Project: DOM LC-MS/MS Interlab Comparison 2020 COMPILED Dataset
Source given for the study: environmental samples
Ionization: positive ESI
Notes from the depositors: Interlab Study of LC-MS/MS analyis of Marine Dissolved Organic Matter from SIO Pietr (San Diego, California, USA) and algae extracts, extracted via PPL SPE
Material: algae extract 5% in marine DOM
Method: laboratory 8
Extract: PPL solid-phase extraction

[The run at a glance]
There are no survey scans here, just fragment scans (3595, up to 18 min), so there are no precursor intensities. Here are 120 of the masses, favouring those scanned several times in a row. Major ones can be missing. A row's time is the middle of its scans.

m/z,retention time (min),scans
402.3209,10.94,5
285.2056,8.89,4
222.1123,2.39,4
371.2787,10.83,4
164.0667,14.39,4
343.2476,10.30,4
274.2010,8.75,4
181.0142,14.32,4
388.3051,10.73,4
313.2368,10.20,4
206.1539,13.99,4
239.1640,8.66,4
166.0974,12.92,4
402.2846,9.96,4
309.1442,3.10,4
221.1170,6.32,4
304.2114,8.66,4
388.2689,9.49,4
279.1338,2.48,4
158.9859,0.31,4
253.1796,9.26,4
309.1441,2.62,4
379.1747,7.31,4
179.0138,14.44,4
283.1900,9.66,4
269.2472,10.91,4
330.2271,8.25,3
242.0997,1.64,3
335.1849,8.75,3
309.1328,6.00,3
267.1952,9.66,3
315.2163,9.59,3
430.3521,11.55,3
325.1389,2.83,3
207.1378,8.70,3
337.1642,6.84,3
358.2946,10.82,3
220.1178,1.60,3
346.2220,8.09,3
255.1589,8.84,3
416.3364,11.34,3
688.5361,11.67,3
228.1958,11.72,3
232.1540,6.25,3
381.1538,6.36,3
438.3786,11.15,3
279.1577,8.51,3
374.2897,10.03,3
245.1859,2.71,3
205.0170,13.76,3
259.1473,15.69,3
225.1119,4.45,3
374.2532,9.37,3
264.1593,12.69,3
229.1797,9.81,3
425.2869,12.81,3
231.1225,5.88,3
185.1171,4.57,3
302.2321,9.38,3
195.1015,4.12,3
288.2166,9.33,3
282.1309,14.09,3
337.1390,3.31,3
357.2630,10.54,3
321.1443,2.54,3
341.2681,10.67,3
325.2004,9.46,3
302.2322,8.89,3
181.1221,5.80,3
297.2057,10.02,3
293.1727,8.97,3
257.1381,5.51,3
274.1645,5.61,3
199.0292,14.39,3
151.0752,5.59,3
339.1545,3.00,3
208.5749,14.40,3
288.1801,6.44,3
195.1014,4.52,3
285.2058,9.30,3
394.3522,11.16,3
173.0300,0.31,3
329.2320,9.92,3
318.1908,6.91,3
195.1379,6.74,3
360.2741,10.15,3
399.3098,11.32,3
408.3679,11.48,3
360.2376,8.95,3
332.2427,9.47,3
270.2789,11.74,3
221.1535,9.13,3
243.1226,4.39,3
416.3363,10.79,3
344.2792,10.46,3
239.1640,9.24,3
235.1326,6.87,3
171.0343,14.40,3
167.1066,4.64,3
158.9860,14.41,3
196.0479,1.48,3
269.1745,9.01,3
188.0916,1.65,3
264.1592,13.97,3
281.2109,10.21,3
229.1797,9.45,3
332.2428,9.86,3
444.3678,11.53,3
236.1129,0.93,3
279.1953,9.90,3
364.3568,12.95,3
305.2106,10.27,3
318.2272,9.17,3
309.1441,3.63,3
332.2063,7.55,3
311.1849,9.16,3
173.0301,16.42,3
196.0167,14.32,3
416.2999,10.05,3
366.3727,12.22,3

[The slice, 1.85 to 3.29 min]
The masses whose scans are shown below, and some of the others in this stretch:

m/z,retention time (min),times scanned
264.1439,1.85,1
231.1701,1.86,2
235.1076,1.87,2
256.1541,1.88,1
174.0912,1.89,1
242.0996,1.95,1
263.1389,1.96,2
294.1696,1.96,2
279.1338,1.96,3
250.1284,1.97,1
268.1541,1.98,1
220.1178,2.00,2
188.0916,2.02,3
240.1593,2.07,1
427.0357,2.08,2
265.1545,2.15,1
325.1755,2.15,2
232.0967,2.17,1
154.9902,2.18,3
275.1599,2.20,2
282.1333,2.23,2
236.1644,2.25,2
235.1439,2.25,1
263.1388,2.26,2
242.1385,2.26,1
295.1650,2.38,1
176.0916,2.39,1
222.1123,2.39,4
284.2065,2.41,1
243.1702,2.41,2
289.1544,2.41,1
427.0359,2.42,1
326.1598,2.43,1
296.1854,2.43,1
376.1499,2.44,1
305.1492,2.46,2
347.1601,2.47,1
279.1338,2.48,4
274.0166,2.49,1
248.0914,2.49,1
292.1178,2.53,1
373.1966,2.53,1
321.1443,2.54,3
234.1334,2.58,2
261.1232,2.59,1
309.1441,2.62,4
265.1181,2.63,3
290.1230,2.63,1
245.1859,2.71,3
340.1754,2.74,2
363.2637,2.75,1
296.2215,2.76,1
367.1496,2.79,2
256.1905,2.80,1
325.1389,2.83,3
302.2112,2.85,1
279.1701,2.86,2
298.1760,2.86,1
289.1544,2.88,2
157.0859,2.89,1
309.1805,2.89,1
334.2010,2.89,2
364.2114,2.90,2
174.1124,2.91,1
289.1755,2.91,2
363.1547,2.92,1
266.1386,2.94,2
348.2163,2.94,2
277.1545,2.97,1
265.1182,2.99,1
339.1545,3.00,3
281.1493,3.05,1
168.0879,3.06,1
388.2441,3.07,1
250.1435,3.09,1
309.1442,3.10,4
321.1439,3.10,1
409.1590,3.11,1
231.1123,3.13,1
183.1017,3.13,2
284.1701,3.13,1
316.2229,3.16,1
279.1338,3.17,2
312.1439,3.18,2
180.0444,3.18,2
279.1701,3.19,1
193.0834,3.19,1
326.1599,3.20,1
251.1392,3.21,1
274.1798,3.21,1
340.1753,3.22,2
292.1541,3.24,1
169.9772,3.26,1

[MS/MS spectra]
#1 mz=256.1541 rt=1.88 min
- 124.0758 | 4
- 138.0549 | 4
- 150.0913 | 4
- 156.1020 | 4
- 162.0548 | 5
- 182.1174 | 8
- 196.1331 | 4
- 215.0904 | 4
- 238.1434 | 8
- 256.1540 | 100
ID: Ion C13H22NO4+, likely [M+H]+ of C13H21NO4; structure open.
Annotated peaks:
256.1540: precursor
238.1434: C13H20NO3+ (loss of H2O)
196.1331: C11H18NO2+ (loss of C2H4O2)
182.1174: C10H16NO2+ (loss of C3H6O2)
156.1020: C8H14NO2+
150.0913: C9H12NO+
138.0549: C7H8NO2+
124.0758: C7H10NO+

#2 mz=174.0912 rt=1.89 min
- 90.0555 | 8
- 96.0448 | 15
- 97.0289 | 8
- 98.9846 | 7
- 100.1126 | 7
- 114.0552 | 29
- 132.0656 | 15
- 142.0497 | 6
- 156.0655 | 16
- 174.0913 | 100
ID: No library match. No confident formula. Precursor loses C6H6 to 96.0448. By mass alone: 100.1126 C6H14N+, 96.0448 C5H6NO+.

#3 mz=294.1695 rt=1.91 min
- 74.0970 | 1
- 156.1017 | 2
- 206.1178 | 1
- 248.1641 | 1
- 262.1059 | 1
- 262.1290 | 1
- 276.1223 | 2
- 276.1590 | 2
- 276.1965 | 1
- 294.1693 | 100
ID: Tentative composition C16H24NO4+.

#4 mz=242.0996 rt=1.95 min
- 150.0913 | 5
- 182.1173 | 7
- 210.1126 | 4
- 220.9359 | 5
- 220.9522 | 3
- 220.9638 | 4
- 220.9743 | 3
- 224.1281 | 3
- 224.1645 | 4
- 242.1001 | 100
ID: Composition C9H17NNaO5+; not identified further. This ion alone may not settle the call.

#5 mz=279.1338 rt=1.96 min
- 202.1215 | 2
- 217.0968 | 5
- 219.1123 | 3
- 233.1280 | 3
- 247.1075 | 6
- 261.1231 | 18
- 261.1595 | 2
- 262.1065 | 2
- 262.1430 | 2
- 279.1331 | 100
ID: Ion C14H19N2O4+, likely [M+H]+ of C14H18N2O4; structure open.
Annotated peaks:
279.1331: precursor
261.1231: C14H17N2O3+ (loss of H2O)
247.1075: C13H15N2O3+ (loss of CH4O)
233.1280: C13H17N2O2+ (loss of CH2O2)
219.1123: C12H15N2O2+ (loss of C2H4O2)
217.0968: C12H13N2O2+ (loss of C2H6O2)

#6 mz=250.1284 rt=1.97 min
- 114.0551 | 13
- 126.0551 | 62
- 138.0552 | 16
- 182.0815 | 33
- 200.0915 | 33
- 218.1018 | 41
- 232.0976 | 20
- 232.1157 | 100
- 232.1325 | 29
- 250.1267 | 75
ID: Tentative composition C10H20NO6+.
Ranked candidates for C10H19NO6 [M+H]+:
COC1OC(CO)C(O)C(OC)C1NC(C)=O: 14%
COC1OC(C)C(NC(=O)CCO)C(O)C1O: 5%
COC1OC(CO)C(OC)C(O)C1NC(C)=O: 5%
other: 76%
Annotated peaks:
250.1267: precursor
218.1018: C9H16NO5+ (loss of CH4O)
200.0915: C9H14NO4+
182.0815: C9H12NO3+
138.0552: C7H8NO2+
126.0551: C6H8NO2+
114.0551: C5H8NO2+

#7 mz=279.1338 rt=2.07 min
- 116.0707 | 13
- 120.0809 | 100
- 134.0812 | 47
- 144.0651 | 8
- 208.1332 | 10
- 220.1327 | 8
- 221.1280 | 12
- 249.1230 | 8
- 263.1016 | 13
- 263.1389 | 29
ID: Tentative composition C14H19N2O4+. This scan alone may not settle the call.
Annotated peaks:
249.1230: C13H17N2O3+ (loss of CH2O)
221.1280: C12H17N2O2+ (loss of C2H2O2)
220.1327: C13H18NO2+ (loss of CHNO2)
208.1332: C12H18NO2+ (loss of C2HNO2)
144.0651: C6H10NO3+
134.0812: C5H12NO3+
120.0809: C8H10N+
116.0707: C5H10NO2+

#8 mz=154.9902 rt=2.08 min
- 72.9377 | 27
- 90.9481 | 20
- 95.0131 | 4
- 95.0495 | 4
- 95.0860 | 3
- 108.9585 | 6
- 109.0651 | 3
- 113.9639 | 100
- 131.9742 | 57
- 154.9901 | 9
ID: Reads as inorganic or metal-containing ion.

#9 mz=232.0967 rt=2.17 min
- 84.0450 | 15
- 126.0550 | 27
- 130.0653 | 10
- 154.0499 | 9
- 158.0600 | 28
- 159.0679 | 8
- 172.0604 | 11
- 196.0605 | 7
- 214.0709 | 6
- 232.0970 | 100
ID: Composition C13H14NO3+; not identified further.
Annotated peaks:
232.0970: precursor
159.0679: C10H9NO+•
158.0600: C10H8NO+ (loss of C3H6O2)
154.0499: C7H8NO3+ (loss of C6H6)
130.0653: C9H8N+
126.0550: C6H8NO2+
84.0450: C4H6NO+

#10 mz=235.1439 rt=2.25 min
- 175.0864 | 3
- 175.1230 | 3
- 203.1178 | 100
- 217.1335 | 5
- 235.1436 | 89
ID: Composition C13H19N2O2+; not identified further.
Annotated peaks:
235.1436: precursor
217.1335: C13H17N2O+ (loss of H2O)
203.1178: C12H15N2O+ (loss of CH4O)

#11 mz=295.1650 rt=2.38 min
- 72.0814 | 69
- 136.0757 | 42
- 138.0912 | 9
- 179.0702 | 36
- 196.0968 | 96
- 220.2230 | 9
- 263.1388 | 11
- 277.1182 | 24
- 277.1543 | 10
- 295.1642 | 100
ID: Ion C15H23N2O4+, likely [M+H]+ of C15H22N2O4; structure open.
Ranked candidates for C15H22N2O4 [M+H]+:
COC(=O)C(Cc1ccc(O)cc1)NC(=O)C(N)C(C)C: 18%
other: 82%
Annotated peaks:
295.1642: precursor
277.1543: C15H21N2O3+ (loss of H2O)
263.1388: C14H19N2O3+ (loss of CH4O)
196.0968: C10H14NO3+ (loss of C5H9NO)
179.0702: C10H11O3+
138.0912: C8H12NO+
136.0757: C8H10NO+
72.0814: C4H10N+

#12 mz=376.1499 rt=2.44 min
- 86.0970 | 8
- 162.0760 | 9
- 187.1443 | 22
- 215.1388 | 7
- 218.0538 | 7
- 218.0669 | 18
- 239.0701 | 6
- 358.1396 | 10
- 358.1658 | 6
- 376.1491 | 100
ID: Ion C18H22N3O6+, likely [M+H]+ of C18H21N3O6; structure open.
Annotated peaks:
376.1491: precursor
358.1396: C18H20N3O5+ (loss of H2O)
239.0701: C15H11O3+
218.0669: C8H12NO6+
218.0538: C7H10N2O6+•
162.0760: C6H12NO4+
86.0970: C5H12N+

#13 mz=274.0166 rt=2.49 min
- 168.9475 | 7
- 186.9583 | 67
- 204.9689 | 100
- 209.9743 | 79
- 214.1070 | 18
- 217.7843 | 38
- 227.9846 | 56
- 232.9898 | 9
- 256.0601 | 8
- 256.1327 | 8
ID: Reads as inorganic or metal-containing ion.

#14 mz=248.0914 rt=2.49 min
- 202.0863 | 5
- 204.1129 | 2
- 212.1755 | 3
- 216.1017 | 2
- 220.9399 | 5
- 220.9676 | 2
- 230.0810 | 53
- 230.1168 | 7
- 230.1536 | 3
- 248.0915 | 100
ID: Composition C13H14NO4+; not identified further.
Annotated peaks:
248.0915: precursor
230.0810: C13H12NO3+ (loss of H2O)
202.0863: C12H12NO2+ (loss of CH2O2)

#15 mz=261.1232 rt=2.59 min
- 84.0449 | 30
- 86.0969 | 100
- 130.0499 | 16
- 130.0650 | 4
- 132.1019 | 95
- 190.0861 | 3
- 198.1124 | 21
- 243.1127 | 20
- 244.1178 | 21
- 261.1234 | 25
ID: Composition C14H17N2O3+; not identified further. Class: Carboxylic acids and derivatives.
Annotated peaks:
261.1234: precursor
243.1127: C14H15N2O2+ (loss of H2O)
130.0499: C5H8NO3+
86.0969: C5H12N+
84.0449: C4H6NO+

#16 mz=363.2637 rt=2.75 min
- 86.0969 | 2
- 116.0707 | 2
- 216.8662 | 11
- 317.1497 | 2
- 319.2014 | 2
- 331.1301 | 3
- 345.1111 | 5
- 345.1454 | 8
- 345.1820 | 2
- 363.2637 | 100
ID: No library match. No confident formula. By mass alone: 116.0707 C5H10NO2+, 86.0969 C5H12N+. Commonly read as 86.0969 (leucine or isoleucine immonium), though other structures fit.

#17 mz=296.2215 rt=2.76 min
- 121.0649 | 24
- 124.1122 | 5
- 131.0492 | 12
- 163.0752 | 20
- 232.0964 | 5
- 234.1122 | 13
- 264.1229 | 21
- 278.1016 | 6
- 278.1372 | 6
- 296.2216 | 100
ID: Ion C17H30NO3+, likely [M+H]+ of C17H29NO3; structure open.

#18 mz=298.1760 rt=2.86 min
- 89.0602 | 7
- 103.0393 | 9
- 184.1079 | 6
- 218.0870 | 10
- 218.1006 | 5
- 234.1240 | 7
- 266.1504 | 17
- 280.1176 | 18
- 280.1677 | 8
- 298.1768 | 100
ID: Composition C14H24N3O4+; not identified further. This ion alone may not settle the call.
Annotated peaks:
298.1768: precursor
266.1504: C13H20N3O3+ (loss of CH4O)
234.1240: C12H16N3O2+
184.1079: C8H14N3O2+
103.0393: C4H7O3+

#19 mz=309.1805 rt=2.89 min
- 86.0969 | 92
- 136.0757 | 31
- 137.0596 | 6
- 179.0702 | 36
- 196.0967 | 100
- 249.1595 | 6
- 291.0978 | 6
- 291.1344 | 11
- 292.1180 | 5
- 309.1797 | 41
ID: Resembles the [M+H]+ spectrum of Ile-Tyr (CCC(C)C(N)C(=O)NC(Cc1ccc(O)cc1)C(=O)O, m/z 295.1652); the precursor differs by +CH2. Ion C16H25N2O4+, neutral C16H24N2O4. The link is tentative.
Annotated peaks:
309.1797: precursor
249.1595: C14H21N2O2+ (loss of C2H4O2)
196.0967: C10H14NO3+
179.0702: C10H11O3+
137.0596: C8H9O2+
136.0757: C8H10NO+
86.0969: C5H12N+

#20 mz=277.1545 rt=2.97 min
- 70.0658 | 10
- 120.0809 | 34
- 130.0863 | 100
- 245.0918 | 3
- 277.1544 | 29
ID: Ion C15H21N2O3+, likely [M+H]+ of C15H20N2O3; structure open.
Ranked candidates for C15H20N2O3 [M+H]+:
COC(=O)C1CCCN1C(=O)C(N)Cc1ccccc1 (in silico): 14%
other: 86%
Annotated peaks:
277.1544: precursor
130.0863: C6H12NO2+
120.0809: C8H10N+
70.0658: C4H8N+

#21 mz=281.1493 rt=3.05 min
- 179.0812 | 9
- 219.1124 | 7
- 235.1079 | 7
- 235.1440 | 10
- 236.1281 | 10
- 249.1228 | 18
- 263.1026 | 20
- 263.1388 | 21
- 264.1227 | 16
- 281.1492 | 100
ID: Composition C14H21N2O4+; not identified further.
Annotated peaks:
281.1492: precursor
264.1227: C14H18NO4+ (loss of NH3)
263.1388: C14H19N2O3+ (loss of H2O)
236.1281: C13H18NO3+ (loss of CH3NO)
235.1440: C13H19N2O2+ (loss of CH2O2)
235.1079: C12H15N2O3+ (loss of C2H6O)
219.1124: C12H15N2O2+ (loss of C2H6O2)
179.0812: C9H11N2O2+

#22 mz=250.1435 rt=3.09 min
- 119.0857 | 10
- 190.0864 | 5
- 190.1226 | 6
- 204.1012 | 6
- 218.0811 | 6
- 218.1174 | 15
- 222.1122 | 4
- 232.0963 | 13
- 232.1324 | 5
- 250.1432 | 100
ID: Composition C14H20NO3+; not identified further.
Annotated peaks:
250.1432: precursor
222.1122: C12H16NO3+ (loss of C2H4)
218.1174: C13H16NO2+ (loss of CH4O)
190.1226: C12H16NO+ (loss of C2H4O2)
190.0864: C11H12NO2+ (loss of C3H8O)
119.0857: C9H11+

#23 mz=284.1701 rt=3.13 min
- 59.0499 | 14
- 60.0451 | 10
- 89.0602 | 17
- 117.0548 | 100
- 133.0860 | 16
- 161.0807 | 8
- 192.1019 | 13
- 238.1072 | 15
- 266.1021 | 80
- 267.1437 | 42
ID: Ion C11H26NO7+, likely [M+NH4]+ of C11H22O7; structure open. Class: Carboxylic acids and derivatives.
Ranked candidates for C11H22O7 [M+NH4]+:
COC(=O)COCCOCCOCCOCCO: 11%
other: 89%
Annotated peaks:
267.1437: C11H23O7+ (loss of NH3)
133.0860: C6H13O3+
117.0548: C5H9O3+
89.0602: C4H9O2+
59.0499: C3H7O+

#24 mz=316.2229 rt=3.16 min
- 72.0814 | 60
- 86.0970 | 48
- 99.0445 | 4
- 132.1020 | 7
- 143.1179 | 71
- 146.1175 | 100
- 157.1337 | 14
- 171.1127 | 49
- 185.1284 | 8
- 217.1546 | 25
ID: Ion C15H30N3O4+, likely [M+H]+ of C15H29N3O4; structure open.
Annotated peaks:
217.1546: C10H21N2O3+ (loss of C5H9NO)
185.1284: C9H17N2O2+
171.1127: C8H15N2O2+
157.1337: C8H17N2O+
146.1175: C7H16NO2+
143.1179: C7H15N2O+
132.1020: C6H14NO2+
86.0970: C5H12N+
72.0814: C4H10N+

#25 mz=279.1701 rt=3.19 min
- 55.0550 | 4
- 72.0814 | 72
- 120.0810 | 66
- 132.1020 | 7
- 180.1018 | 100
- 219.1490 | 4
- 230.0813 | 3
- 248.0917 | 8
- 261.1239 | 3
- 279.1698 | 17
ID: Tentatively COC(=O)C(Cc1ccccc1)NC(=O)C(N)C(C)C or a related isomer (C15H22N2O3, [M+H]+).
Ranked candidates for C15H22N2O3 [M+H]+:
COC(=O)C(Cc1ccccc1)NC(=O)C(N)C(C)C: 35%
methyl 2-(2-aminopentanoylamino)-3-phenylpropanoate, CCCC(N)C(=O)NC(Cc1ccccc1)C(=O)OC: 8%
other: 57%
Annotated peaks:
279.1698: precursor
219.1490: C13H19N2O+ (loss of C2H4O2)
180.1018: C10H14NO2+ (loss of C5H9NO)
132.1020: C6H14NO2+
120.0810: C8H10N+
72.0814: C4H10N+

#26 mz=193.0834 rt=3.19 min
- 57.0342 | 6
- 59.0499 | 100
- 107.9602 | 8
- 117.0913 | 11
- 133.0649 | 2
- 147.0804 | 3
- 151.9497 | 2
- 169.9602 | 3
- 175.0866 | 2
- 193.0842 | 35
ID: Ion C9H14NaO3+, likely [M+Na]+ of C9H14O3; structure open. This scan alone may not settle the call.
Annotated peaks:
193.0842: precursor
117.0913: C6H13O2+ (loss of C3HNaO)
59.0499: C3H7O+
57.0342: C3H5O+

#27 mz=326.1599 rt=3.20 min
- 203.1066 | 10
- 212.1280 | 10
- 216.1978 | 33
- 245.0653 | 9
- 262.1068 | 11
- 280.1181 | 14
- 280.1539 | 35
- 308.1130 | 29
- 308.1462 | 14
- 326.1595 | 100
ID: Ion C16H24NO6+, likely [M+H]+ of C16H23NO6; structure open.
Annotated peaks:
326.1595: precursor
280.1539: C15H22NO4+ (loss of CH2O2)
280.1181: C14H18NO5+ (loss of C2H6O)
212.1280: C11H18NO3+
203.1066: C13H15O2+

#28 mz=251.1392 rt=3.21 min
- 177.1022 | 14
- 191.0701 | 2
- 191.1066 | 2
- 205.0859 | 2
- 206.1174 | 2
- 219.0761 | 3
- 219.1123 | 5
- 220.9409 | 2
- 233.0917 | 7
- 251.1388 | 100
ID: Tentative composition C13H19N2O3+.
Annotated peaks:
251.1388: precursor
219.1123: C12H15N2O2+ (loss of CH4O)
206.1174: C12H16NO2+ (loss of CH3NO)
205.0859: C12H13O3+ (loss of CH6N2)
191.1066: C12H15O2+ (loss of CH4N2O)
191.0701: C11H11O3+ (loss of C2H8N2)
177.1022: C10H13N2O+ (loss of C3H6O2)

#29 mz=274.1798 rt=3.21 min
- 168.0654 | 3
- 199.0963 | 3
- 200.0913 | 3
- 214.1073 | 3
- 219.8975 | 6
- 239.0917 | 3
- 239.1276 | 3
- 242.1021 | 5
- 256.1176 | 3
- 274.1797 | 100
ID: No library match. No confident formula.

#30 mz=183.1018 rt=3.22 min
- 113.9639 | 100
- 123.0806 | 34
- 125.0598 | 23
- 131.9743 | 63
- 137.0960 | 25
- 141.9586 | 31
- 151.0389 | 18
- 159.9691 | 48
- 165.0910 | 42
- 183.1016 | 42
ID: Ion C10H15O3+, likely [M+H]+ of C10H14O3; structure open. Much of the strong signal is not assigned to this ion.

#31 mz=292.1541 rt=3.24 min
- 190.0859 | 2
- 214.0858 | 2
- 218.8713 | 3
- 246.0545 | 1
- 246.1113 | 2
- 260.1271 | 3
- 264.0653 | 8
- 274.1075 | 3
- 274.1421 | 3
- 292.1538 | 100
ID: Tentative composition C16H22NO4+.

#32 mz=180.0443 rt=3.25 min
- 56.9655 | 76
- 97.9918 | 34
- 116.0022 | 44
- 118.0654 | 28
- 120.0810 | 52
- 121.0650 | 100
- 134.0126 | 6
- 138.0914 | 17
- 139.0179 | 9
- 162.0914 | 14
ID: Reads as calcium adduct ion (CaC6H10N3O+).

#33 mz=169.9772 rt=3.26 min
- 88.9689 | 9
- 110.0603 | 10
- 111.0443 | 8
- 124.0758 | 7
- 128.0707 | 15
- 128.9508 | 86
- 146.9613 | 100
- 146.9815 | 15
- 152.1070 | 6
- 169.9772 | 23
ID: Reads as inorganic or metal-containing ion.

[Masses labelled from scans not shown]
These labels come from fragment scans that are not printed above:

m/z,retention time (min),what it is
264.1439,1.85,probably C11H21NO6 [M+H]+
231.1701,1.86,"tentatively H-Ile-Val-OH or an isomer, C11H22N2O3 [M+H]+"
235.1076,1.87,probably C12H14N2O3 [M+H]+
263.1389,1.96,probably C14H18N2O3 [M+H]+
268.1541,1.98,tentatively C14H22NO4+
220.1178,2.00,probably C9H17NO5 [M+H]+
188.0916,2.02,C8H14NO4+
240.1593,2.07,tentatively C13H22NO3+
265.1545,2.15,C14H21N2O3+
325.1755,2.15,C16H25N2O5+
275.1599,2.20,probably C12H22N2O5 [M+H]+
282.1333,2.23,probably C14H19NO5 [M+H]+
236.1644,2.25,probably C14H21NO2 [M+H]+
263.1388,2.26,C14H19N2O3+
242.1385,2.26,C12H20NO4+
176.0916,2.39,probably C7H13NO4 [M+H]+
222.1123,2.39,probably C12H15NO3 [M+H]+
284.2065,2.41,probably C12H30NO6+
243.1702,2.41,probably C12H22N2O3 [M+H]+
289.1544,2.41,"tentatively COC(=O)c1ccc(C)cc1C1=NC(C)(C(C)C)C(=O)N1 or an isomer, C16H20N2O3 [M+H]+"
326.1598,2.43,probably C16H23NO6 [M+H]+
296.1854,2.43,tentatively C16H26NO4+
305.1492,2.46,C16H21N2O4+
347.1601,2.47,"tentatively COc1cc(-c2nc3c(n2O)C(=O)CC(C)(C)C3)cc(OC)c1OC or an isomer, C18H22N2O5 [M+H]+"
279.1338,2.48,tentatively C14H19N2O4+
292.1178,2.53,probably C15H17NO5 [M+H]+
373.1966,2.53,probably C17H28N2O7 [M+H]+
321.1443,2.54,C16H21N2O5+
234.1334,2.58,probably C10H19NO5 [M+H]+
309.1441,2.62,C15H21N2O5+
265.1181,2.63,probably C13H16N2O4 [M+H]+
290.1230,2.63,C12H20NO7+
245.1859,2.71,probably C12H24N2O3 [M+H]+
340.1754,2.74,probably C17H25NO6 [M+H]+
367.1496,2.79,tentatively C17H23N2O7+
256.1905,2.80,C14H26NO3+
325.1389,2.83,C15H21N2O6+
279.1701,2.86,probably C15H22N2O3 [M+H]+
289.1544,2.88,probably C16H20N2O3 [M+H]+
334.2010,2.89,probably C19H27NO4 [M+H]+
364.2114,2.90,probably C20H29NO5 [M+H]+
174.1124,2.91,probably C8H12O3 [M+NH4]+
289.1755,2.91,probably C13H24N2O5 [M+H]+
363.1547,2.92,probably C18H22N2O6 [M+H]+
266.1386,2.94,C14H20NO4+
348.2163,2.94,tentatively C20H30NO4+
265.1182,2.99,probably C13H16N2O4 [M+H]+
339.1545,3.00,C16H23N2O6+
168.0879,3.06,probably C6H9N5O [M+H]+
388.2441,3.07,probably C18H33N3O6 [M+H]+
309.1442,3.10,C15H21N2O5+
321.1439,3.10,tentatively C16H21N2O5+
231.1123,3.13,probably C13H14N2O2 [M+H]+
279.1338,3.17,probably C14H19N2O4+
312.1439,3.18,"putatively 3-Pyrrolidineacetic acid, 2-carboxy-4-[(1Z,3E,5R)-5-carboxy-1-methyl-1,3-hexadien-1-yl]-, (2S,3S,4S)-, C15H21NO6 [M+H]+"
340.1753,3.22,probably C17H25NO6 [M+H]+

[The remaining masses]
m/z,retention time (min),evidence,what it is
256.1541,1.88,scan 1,probably C13H21NO4 [M+H]+
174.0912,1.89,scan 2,unknown
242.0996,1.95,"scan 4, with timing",probably [M+Na]+ of the molecule that gives 220.1178 (C9H17NO5)
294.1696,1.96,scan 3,tentatively C16H24NO4+
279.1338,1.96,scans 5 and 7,probably C14H18N2O4 [M+H]+
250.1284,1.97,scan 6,tentatively C10H20NO6+
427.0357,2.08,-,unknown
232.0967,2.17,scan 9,C13H14NO3+
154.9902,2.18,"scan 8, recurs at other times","probably an inorganic or metal-containing ion (perhaps background, or a peak's tail)"
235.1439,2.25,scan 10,C13H19N2O2+
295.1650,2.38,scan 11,probably C15H22N2O4 [M+H]+
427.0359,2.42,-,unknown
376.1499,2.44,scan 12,probably C18H21N3O6 [M+H]+
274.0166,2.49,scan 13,probably an inorganic or metal-containing ion
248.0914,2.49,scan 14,C13H14NO4+
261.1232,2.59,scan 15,C14H17N2O3+
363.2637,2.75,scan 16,unknown
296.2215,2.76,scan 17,probably C17H29NO3 [M+H]+
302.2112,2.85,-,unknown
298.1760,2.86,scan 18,probably C14H24N3O4+
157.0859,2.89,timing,probably [M+H]+ of the molecule that gives 174.1124 (C8H12O3)
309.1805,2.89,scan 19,probably C16H24N2O4 [M+H]+
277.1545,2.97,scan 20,probably C15H20N2O3 [M+H]+
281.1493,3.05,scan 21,C14H21N2O4+
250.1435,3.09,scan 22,C14H20NO3+
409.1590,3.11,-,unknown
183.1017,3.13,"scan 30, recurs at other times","probably C10H14O3 [M+H]+ (the spectrum may be mixed) (perhaps background, or a peak's tail)"
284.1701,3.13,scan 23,"probably C11H22O7 [M+NH4]+, in a PEG-type series, so probably a contaminant"
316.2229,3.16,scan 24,probably C15H29N3O4 [M+H]+
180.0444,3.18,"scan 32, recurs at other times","probably a calcium adduct ion (perhaps background, or a peak's tail)"
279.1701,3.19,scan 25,"tentatively COC(=O)C(Cc1ccccc1)NC(=O)C(N)C(C)C or an isomer, C15H22N2O3 [M+H]+"
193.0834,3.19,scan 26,probably C9H14O3 [M+Na]+
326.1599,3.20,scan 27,probably C16H23NO6 [M+H]+
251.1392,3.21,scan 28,tentatively C13H19N2O3+
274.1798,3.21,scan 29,unknown
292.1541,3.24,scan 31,tentatively C16H22NO4+
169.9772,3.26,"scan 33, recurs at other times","probably an inorganic or metal-containing ion (perhaps background, or a peak's tail)"

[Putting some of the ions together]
- At 2.00 min, 2 masses probably come from one molecule, C9H17NO5: 220.1178 [M+H]+ and 242.0996 [M+Na]+.
- At 2.91 min, 2 masses probably come from one molecule, C8H12O3: 174.1124 [M+NH4]+ and 157.0859 [M+H]+.